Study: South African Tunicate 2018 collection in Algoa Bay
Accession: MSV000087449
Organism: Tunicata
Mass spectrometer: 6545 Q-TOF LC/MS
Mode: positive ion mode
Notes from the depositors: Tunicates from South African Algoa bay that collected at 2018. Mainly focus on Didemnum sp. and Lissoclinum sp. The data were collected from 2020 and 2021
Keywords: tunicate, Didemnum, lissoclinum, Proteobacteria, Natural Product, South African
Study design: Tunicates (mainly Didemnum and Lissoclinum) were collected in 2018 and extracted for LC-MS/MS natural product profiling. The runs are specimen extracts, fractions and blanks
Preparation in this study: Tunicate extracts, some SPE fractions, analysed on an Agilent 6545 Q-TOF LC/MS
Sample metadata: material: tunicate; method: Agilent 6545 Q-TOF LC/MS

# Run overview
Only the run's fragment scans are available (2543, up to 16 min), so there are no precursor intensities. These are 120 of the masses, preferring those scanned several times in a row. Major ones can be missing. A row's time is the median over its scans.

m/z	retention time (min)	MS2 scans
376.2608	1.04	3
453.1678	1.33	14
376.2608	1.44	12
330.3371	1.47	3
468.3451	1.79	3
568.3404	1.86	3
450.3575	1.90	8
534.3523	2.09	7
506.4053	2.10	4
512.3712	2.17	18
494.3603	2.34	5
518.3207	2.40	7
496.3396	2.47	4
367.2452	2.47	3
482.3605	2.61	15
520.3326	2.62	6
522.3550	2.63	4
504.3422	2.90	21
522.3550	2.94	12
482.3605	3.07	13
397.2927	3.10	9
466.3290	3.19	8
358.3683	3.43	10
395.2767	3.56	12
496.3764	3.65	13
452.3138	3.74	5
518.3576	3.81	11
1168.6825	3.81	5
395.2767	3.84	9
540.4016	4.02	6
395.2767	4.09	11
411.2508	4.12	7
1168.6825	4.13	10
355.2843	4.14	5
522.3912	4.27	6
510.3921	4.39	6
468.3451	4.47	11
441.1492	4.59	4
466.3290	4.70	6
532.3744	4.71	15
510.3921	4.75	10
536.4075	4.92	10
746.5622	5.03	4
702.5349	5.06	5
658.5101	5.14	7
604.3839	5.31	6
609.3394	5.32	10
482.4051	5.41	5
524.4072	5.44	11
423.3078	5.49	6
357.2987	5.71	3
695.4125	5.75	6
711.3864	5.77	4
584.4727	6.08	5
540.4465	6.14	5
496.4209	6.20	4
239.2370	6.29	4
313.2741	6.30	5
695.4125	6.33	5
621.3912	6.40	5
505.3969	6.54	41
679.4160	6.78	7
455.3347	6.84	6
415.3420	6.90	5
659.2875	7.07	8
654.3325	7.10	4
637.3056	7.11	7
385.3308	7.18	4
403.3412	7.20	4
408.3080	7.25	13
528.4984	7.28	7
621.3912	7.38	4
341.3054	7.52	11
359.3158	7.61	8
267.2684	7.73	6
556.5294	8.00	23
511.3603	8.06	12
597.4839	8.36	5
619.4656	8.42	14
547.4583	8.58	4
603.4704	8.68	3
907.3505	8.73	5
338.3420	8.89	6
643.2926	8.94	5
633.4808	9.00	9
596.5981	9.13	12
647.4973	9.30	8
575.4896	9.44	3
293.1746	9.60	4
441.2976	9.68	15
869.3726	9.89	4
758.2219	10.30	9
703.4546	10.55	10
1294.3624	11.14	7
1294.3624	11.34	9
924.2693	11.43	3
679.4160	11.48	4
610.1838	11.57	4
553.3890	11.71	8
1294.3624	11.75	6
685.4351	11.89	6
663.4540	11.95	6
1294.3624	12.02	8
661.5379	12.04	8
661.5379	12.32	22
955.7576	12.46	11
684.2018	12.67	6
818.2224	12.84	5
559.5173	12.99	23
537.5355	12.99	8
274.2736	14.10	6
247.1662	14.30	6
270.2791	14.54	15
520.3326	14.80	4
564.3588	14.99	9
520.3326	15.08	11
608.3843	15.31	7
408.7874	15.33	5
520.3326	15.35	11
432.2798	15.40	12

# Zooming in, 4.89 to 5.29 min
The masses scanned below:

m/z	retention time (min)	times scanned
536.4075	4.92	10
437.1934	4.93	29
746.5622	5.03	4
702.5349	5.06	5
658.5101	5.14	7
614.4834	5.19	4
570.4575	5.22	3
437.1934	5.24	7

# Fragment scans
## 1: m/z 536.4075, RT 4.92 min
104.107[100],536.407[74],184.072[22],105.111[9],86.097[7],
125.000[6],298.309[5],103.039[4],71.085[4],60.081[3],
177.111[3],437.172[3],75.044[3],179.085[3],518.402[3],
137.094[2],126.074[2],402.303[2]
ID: Probably LPC O-20:1, C28H58NO6P, as [M+H]+.
Peak formulas, by exact mass:
- m/z 86.097 C5H12N+
- m/z 103.039 C4H7O3+
- m/z 104.107 C5H14NO+
- m/z 125.000 C2H6O4P+
- m/z 184.072 C5H15NO4P+

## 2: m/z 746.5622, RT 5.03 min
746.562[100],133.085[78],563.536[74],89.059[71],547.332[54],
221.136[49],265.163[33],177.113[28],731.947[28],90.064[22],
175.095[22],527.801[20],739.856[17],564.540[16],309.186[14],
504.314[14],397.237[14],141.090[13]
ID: Likely formula C37H76O13 ([M+NH4]+, ion C37H80NO13+).
Candidates for C37H76O13 [M+NH4]+, with the chance of each:
- 0.20 CCCCCCCCCCCCCOCCOCCOCCOCCOCCOCCOCCOCCOCCOCCOCCOCCO
- 0.04 CC(C)CCCCCCCCCCOCCOCCOCCOCCOCCOCCOCCOCCOCCOCCOCCOCCO
- 0.76 not listed
Peak formulas, by exact mass:
- m/z 89.059 C4H9O2+
- m/z 133.085 C6H13O3+
- m/z 175.095 C8H15O4+
- m/z 177.113 C8H17O4+
- m/z 265.163 C12H25O6+
- m/z 397.237 C25H33O4+
- m/z 547.332 C24H51O13+
- m/z 746.562 C37H80NO13+ precursor

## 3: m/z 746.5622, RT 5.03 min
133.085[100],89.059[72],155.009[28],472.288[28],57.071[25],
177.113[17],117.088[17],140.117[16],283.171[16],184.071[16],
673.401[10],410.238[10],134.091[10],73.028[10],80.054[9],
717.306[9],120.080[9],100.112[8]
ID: Tentatively CCCCCCCCCCCCCOCCOCCOCCOCCOCCOCCOCCOCCOCCOCCOCCOCCO or a related isomer (C37H76O13, [M+NH4]+).
Candidates for C37H76O13 [M+NH4]+, with the chance of each:
- 0.26 CCCCCCCCCCCCCOCCOCCOCCOCCOCCOCCOCCOCCOCCOCCOCCOCCO
- 0.04 CC(C)CCCCCCCCCCOCCOCCOCCOCCOCCOCCOCCOCCOCCOCCOCCOCCO
- 0.70 not listed
Peak formulas, by exact mass:
- m/z 73.028 C3H5O2+
- m/z 89.059 C4H9O2+
- m/z 133.085 C6H13O3+
- m/z 410.238 C18H36NO9+

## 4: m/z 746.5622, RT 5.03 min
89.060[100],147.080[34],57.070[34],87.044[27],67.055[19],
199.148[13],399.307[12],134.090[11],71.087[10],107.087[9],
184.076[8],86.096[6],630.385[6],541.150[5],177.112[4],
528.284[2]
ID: Tentatively CCCCCCCCCCCCCOCCOCCOCCOCCOCCOCCOCCOCCOCCOCCOCCOCCO or a related isomer (C37H76O13, [M+NH4]+).
Candidates for C37H76O13 [M+NH4]+, with the chance of each:
- 0.17 CCCCCCCCCCCCCOCCOCCOCCOCCOCCOCCOCCOCCOCCOCCOCCOCCO
- 0.83 not listed
Peak formulas, by exact mass:
- m/z 57.070 C4H9+
- m/z 67.055 C5H7+
- m/z 87.044 C4H7O2+
- m/z 89.060 C4H9O2+
- m/z 147.080 C10H11O+
- m/z 177.112 C8H17O4+
- m/z 184.076 C12H10NO+
- m/z 199.148 C15H19+

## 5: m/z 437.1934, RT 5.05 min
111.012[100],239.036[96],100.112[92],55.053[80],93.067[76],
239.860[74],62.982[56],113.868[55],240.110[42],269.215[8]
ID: Tentative composition C24H30NaO6+. This scan alone may not settle the call. Some main peaks are unassigned, so the spectrum may be mixed.

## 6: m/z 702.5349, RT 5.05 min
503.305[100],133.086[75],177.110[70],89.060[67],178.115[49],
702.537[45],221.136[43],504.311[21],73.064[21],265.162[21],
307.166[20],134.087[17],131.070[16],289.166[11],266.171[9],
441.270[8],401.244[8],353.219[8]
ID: Tentative composition C35H76NO12+. This scan alone may not settle the call.
Candidates for C35H72O12 [M+NH4]+, with the chance of each:
- 0.11 CCCCCCCCCCCCCOCCOCCOCCOCCOCCOCCOCCOCCOCCOCCOCCO
- 0.89 not listed
Peak formulas, by exact mass:
- m/z 73.064 C4H9O+
- m/z 89.060 C4H9O2+
- m/z 131.070 C6H11O3+
- m/z 133.086 C6H13O3+
- m/z 503.305 C22H47O12+
- m/z 702.537 C35H76NO12+ precursor

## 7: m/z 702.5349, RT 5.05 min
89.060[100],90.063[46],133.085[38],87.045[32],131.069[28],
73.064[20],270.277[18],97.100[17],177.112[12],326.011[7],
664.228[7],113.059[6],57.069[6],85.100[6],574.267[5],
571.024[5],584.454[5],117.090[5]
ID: Likely formula C35H72O12 ([M+NH4]+, ion C35H76NO12+).
Candidates for C35H72O12 [M+NH4]+, with the chance of each:
- 0.17 CCCCCCCCCCCCCOCCOCCOCCOCCOCCOCCOCCOCCOCCOCCOCCO
- 0.83 not listed
Peak formulas, by exact mass:
- m/z 73.064 C4H9O+
- m/z 87.045 C4H7O2+
- m/z 89.060 C4H9O2+
- m/z 113.059 C6H9O2+
- m/z 117.090 C6H13O2+
- m/z 133.085 C6H13O3+
- m/z 177.112 C8H17O4+

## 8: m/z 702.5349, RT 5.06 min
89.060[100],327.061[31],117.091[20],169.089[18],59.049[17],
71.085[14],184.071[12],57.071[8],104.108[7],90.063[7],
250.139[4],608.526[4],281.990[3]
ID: Tentative composition C35H76NO12+. This scan alone may not settle the call.
Peak formulas, by exact mass:
- m/z 59.049 C3H7O+
- m/z 71.085 C5H11+
- m/z 89.060 C4H9O2+
- m/z 117.091 C6H13O2+
- m/z 169.089 C12H11N+•

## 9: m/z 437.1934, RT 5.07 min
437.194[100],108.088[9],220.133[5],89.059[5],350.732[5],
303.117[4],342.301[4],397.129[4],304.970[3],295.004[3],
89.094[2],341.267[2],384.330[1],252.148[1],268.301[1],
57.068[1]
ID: Tentative composition C24H30NaO6+. This scan alone may not settle the call.

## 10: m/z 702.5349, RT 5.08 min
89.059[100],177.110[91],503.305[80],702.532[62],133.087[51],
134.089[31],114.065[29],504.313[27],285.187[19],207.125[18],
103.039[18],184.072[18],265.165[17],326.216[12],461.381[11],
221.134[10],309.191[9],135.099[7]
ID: Tentative composition C35H76NO12+. This scan alone may not settle the call.

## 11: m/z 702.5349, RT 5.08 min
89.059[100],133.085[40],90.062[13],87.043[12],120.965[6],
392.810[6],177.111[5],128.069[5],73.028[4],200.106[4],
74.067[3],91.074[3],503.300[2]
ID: Tentative composition C35H76NO12+.
Candidates for C35H72O12 [M+NH4]+, with the chance of each:
- 0.41 CCCCCCCCCCCCCOCCOCCOCCOCCOCCOCCOCCOCCOCCOCCOCCO
- 0.59 not listed
Peak formulas, by exact mass:
- m/z 73.028 C3H5O2+
- m/z 87.043 C4H7O2+
- m/z 89.059 C4H9O2+
- m/z 133.085 C6H13O3+
- m/z 177.111 C8H17O4+
- m/z 200.106 C13H14NO+

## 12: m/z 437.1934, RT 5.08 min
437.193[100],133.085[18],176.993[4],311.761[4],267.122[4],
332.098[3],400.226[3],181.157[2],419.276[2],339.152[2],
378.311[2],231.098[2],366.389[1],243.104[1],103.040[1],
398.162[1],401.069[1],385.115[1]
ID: Tentative composition C24H30NaO6+. This scan alone may not settle the call.
Peak formulas, by exact mass:
- m/z 181.157 C10H22NaO+
- m/z 267.122 C14H19O5+
- m/z 437.193 C24H30NaO6+ precursor

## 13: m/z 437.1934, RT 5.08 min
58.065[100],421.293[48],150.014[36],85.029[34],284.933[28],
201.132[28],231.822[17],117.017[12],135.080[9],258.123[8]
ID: Tentative composition C24H30NaO6+. This scan alone may not settle the call. Some main peaks are unassigned, so the spectrum may be mixed.

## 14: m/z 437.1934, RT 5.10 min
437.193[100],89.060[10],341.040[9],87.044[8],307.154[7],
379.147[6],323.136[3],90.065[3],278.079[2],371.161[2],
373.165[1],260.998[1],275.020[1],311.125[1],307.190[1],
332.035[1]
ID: Tentative composition C24H30NaO6+. This scan alone may not settle the call.
Candidates for C24H30O6 [M+Na]+, with the chance of each:
- 0.35 Eplerenone, COC(=O)C1CC2=CC(=O)CCC2(C)C23OC2CC2(C)C(CCC24CCC(=O)O4)C13
- 0.65 not listed
Peak formulas, by exact mass:
- m/z 87.044 C4H7O2+
- m/z 278.079 C14H14O6+•
- m/z 307.154 C17H23O5+
- m/z 307.190 C18H27O4+
- m/z 311.125 C17H20NaO4+
- m/z 373.165 C21H25O6+
- m/z 437.193 C24H30NaO6+ precursor

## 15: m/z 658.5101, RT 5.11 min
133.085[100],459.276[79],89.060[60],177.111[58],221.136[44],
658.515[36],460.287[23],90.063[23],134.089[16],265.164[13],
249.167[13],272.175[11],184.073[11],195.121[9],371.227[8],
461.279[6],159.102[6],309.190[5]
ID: Tentative composition C33H72NO11+. This scan alone may not settle the call.
Candidates for C33H68O11 [M+NH4]+, with the chance of each:
- 0.16 C13-Alcohol-10-ethoxylate, CCCCCCCCCCCCCOCCOCCOCCOCCOCCOCCOCCOCCOCCOCCO
- 0.03 CCCCCCCOCCOCCOCCOCCOCCOCCOCCOCCOCCOCCOCCCCCC
- 0.81 not listed
Peak formulas, by exact mass:
- m/z 89.060 C4H9O2+
- m/z 133.085 C6H13O3+
- m/z 159.102 C8H15O3+
- m/z 177.111 C8H17O4+
- m/z 265.164 C12H25O6+
- m/z 309.190 C14H29O7+
- m/z 371.227 C16H35O9+
- m/z 658.515 C33H72NO11+ precursor

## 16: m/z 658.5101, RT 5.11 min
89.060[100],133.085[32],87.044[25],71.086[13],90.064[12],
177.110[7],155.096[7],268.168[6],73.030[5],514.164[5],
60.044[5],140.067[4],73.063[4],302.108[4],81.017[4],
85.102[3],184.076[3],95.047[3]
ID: Likely formula C33H68O11 ([M+NH4]+, ion C33H72NO11+). This scan alone may not settle the call.
Candidates for C33H68O11 [M+NH4]+, with the chance of each:
- 0.11 CCCCCCCCCCCC(C)OCCOCCOCCOCCOCCOCCOCCOCCOCCOCCO
- 0.09 C13-Alcohol-10-ethoxylate, CCCCCCCCCCCCCOCCOCCOCCOCCOCCOCCOCCOCCOCCOCCO
- 0.80 not listed
Peak formulas, by exact mass:
- m/z 71.086 C5H11+
- m/z 87.044 C4H7O2+
- m/z 89.060 C4H9O2+
- m/z 133.085 C6H13O3+
- m/z 268.168 C18H22NO+
- m/z 302.108 C9H20NO10+

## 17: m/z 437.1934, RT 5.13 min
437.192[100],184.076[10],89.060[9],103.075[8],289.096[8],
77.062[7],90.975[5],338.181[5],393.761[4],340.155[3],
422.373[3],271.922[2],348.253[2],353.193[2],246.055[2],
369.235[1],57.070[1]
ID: Fragments with one fitting formula: 103.075 C5H11O2+, 89.060 C4H9O2+. Possible markers: 89.060 (polyethylene glycol unit). No formula scored well. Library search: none.

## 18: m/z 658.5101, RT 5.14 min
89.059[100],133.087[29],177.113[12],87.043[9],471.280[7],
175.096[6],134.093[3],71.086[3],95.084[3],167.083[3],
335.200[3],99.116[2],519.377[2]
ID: Likely formula C33H68O11 ([M+NH4]+, ion C33H72NO11+). This scan alone may not settle the call.
Candidates for C33H68O11 [M+NH4]+, with the chance of each:
- 0.11 CCCCCCCCCCCC(C)OCCOCCOCCOCCOCCOCCOCCOCCOCCOCCO
- 0.09 C13-Alcohol-10-ethoxylate, CCCCCCCCCCCCCOCCOCCOCCOCCOCCOCCOCCOCCOCCOCCO
- 0.80 not listed
Peak formulas, by exact mass:
- m/z 89.059 C4H9O2+
- m/z 133.087 C6H13O3+
- m/z 175.096 C8H15O4+

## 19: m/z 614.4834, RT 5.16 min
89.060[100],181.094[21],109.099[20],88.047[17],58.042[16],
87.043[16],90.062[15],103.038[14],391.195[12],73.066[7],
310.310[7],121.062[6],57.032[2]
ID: Tentative composition C31H68NO10+.
Peak formulas, by exact mass:
- m/z 89.060 C4H9O2+
- m/z 103.038 C4H7O3+
- m/z 310.310 C20H40NO+

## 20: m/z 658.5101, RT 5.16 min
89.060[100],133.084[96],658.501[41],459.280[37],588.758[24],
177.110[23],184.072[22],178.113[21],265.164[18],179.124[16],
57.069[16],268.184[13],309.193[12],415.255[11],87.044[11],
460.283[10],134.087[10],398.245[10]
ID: Likely formula C33H68O11 ([M+NH4]+, ion C33H72NO11+).

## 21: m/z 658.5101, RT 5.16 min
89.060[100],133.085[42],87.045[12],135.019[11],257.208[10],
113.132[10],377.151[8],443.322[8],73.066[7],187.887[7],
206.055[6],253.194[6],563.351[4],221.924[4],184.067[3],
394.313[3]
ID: Likely formula C33H68O11 ([M+NH4]+, ion C33H72NO11+). This scan alone may not settle the call.
Candidates for C33H68O11 [M+NH4]+, with the chance of each:
- 0.11 CCCCCCCCCCCC(C)OCCOCCOCCOCCOCCOCCOCCOCCOCCOCCO
- 0.09 C13-Alcohol-10-ethoxylate, CCCCCCCCCCCCCOCCOCCOCCOCCOCCOCCOCCOCCOCCOCCO
- 0.80 not listed
Peak formulas, by exact mass:
- m/z 87.045 C4H7O2+
- m/z 89.060 C4H9O2+
- m/z 113.132 C8H17+
- m/z 133.085 C6H13O3+
- m/z 253.194 C19H25+

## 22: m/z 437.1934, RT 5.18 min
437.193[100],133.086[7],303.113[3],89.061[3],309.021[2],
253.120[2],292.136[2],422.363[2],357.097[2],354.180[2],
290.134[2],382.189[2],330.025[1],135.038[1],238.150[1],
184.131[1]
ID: Tentative composition C24H30NaO6+. This scan alone may not settle the call.

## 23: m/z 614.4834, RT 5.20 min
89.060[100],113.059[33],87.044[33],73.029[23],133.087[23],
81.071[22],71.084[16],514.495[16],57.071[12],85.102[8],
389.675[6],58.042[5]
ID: Tentatively CCCCCCCCCCCCCOCCOCCOCCOCCOCCOCCOCCOCCOCCO or a related isomer (C31H64O10, [M+NH4]+). Likely class: Organooxygen compounds.
Candidates for C31H64O10 [M+NH4]+, with the chance of each:
- 0.27 CCCCCCCCCCCCCOCCOCCOCCOCCOCCOCCOCCOCCOCCO
- 0.73 not listed
Peak formulas, by exact mass:
- m/z 57.071 C4H9+
- m/z 73.029 C3H5O2+
- m/z 85.102 C6H13+
- m/z 87.044 C4H7O2+
- m/z 89.060 C4H9O2+
- m/z 113.059 C6H9O2+

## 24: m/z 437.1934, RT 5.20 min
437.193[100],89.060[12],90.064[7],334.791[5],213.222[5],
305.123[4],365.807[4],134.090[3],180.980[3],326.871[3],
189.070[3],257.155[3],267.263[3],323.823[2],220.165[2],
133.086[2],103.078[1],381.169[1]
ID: Tentative composition C24H30NaO6+. This scan alone may not settle the call.

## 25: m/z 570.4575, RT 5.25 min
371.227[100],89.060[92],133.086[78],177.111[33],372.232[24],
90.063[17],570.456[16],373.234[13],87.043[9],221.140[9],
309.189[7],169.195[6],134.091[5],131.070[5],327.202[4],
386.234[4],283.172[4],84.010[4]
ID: Likely formula C29H60O9 ([M+NH4]+, ion C29H64NO9+). Likely class: Organooxygen compounds.
Candidates for C29H60O9 [M+NH4]+, with the chance of each:
- 0.26 CCCCCCCCCCCC(C)OCCOCCOCCOCCOCCOCCOCCOCCO
- 0.14 CCCCCCCCCCCCCOCCOCCOCCOCCOCCOCCOCCOCCO
- 0.04 CCCCCCCCCCC(CC)OCCOCCOCCOCCOCCOCCOCCOCCO (in silico)
- 0.03 CCCCCCC(CCCCCC)OCCOCCOCCOCCOCCOCCOCCOCCO (in silico)
- 0.53 not listed
Peak formulas, by exact mass:
- m/z 87.043 C4H7O2+
- m/z 89.060 C4H9O2+
- m/z 131.070 C6H11O3+
- m/z 133.086 C6H13O3+
- m/z 169.195 C12H25+
- m/z 177.111 C8H17O4+
- m/z 327.202 C14H31O8+
- m/z 371.227 C16H35O9+
- m/z 570.456 C29H64NO9+ precursor

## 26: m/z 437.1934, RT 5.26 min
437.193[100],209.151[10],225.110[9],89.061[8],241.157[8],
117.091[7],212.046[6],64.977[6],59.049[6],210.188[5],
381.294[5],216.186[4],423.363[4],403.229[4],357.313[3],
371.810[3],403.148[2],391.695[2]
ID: Tentative composition C24H30NaO6+. This scan alone may not settle the call.

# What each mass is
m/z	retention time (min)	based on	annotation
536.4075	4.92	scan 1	likely LPC O-20:1, C28H58NO6P [M+H]+
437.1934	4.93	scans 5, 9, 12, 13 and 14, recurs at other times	tentatively C24H30NaO6+ (the spectrum may be mixed) (perhaps background, or a peak's tail)
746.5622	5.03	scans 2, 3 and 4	tentatively CCCCCCCCCCCCCOCCOCCOCCOCCOCCOCCOCCOCCOCCOCCOCCOCCO or an isomer, C37H76O13 [M+NH4]+, usually a lab contaminant
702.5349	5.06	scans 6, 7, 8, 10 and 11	probably C35H72O12 [M+NH4]+
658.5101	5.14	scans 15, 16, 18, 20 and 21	probably C33H68O11 [M+NH4]+
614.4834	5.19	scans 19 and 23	tentatively CCCCCCCCCCCCCOCCOCCOCCOCCOCCOCCOCCOCCOCCO or an isomer, C31H64O10 [M+NH4]+, usually a lab contaminant
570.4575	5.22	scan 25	probably C29H60O9 [M+NH4]+
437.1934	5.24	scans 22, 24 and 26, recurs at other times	tentatively C24H30NaO6+ (perhaps background, or a peak's tail)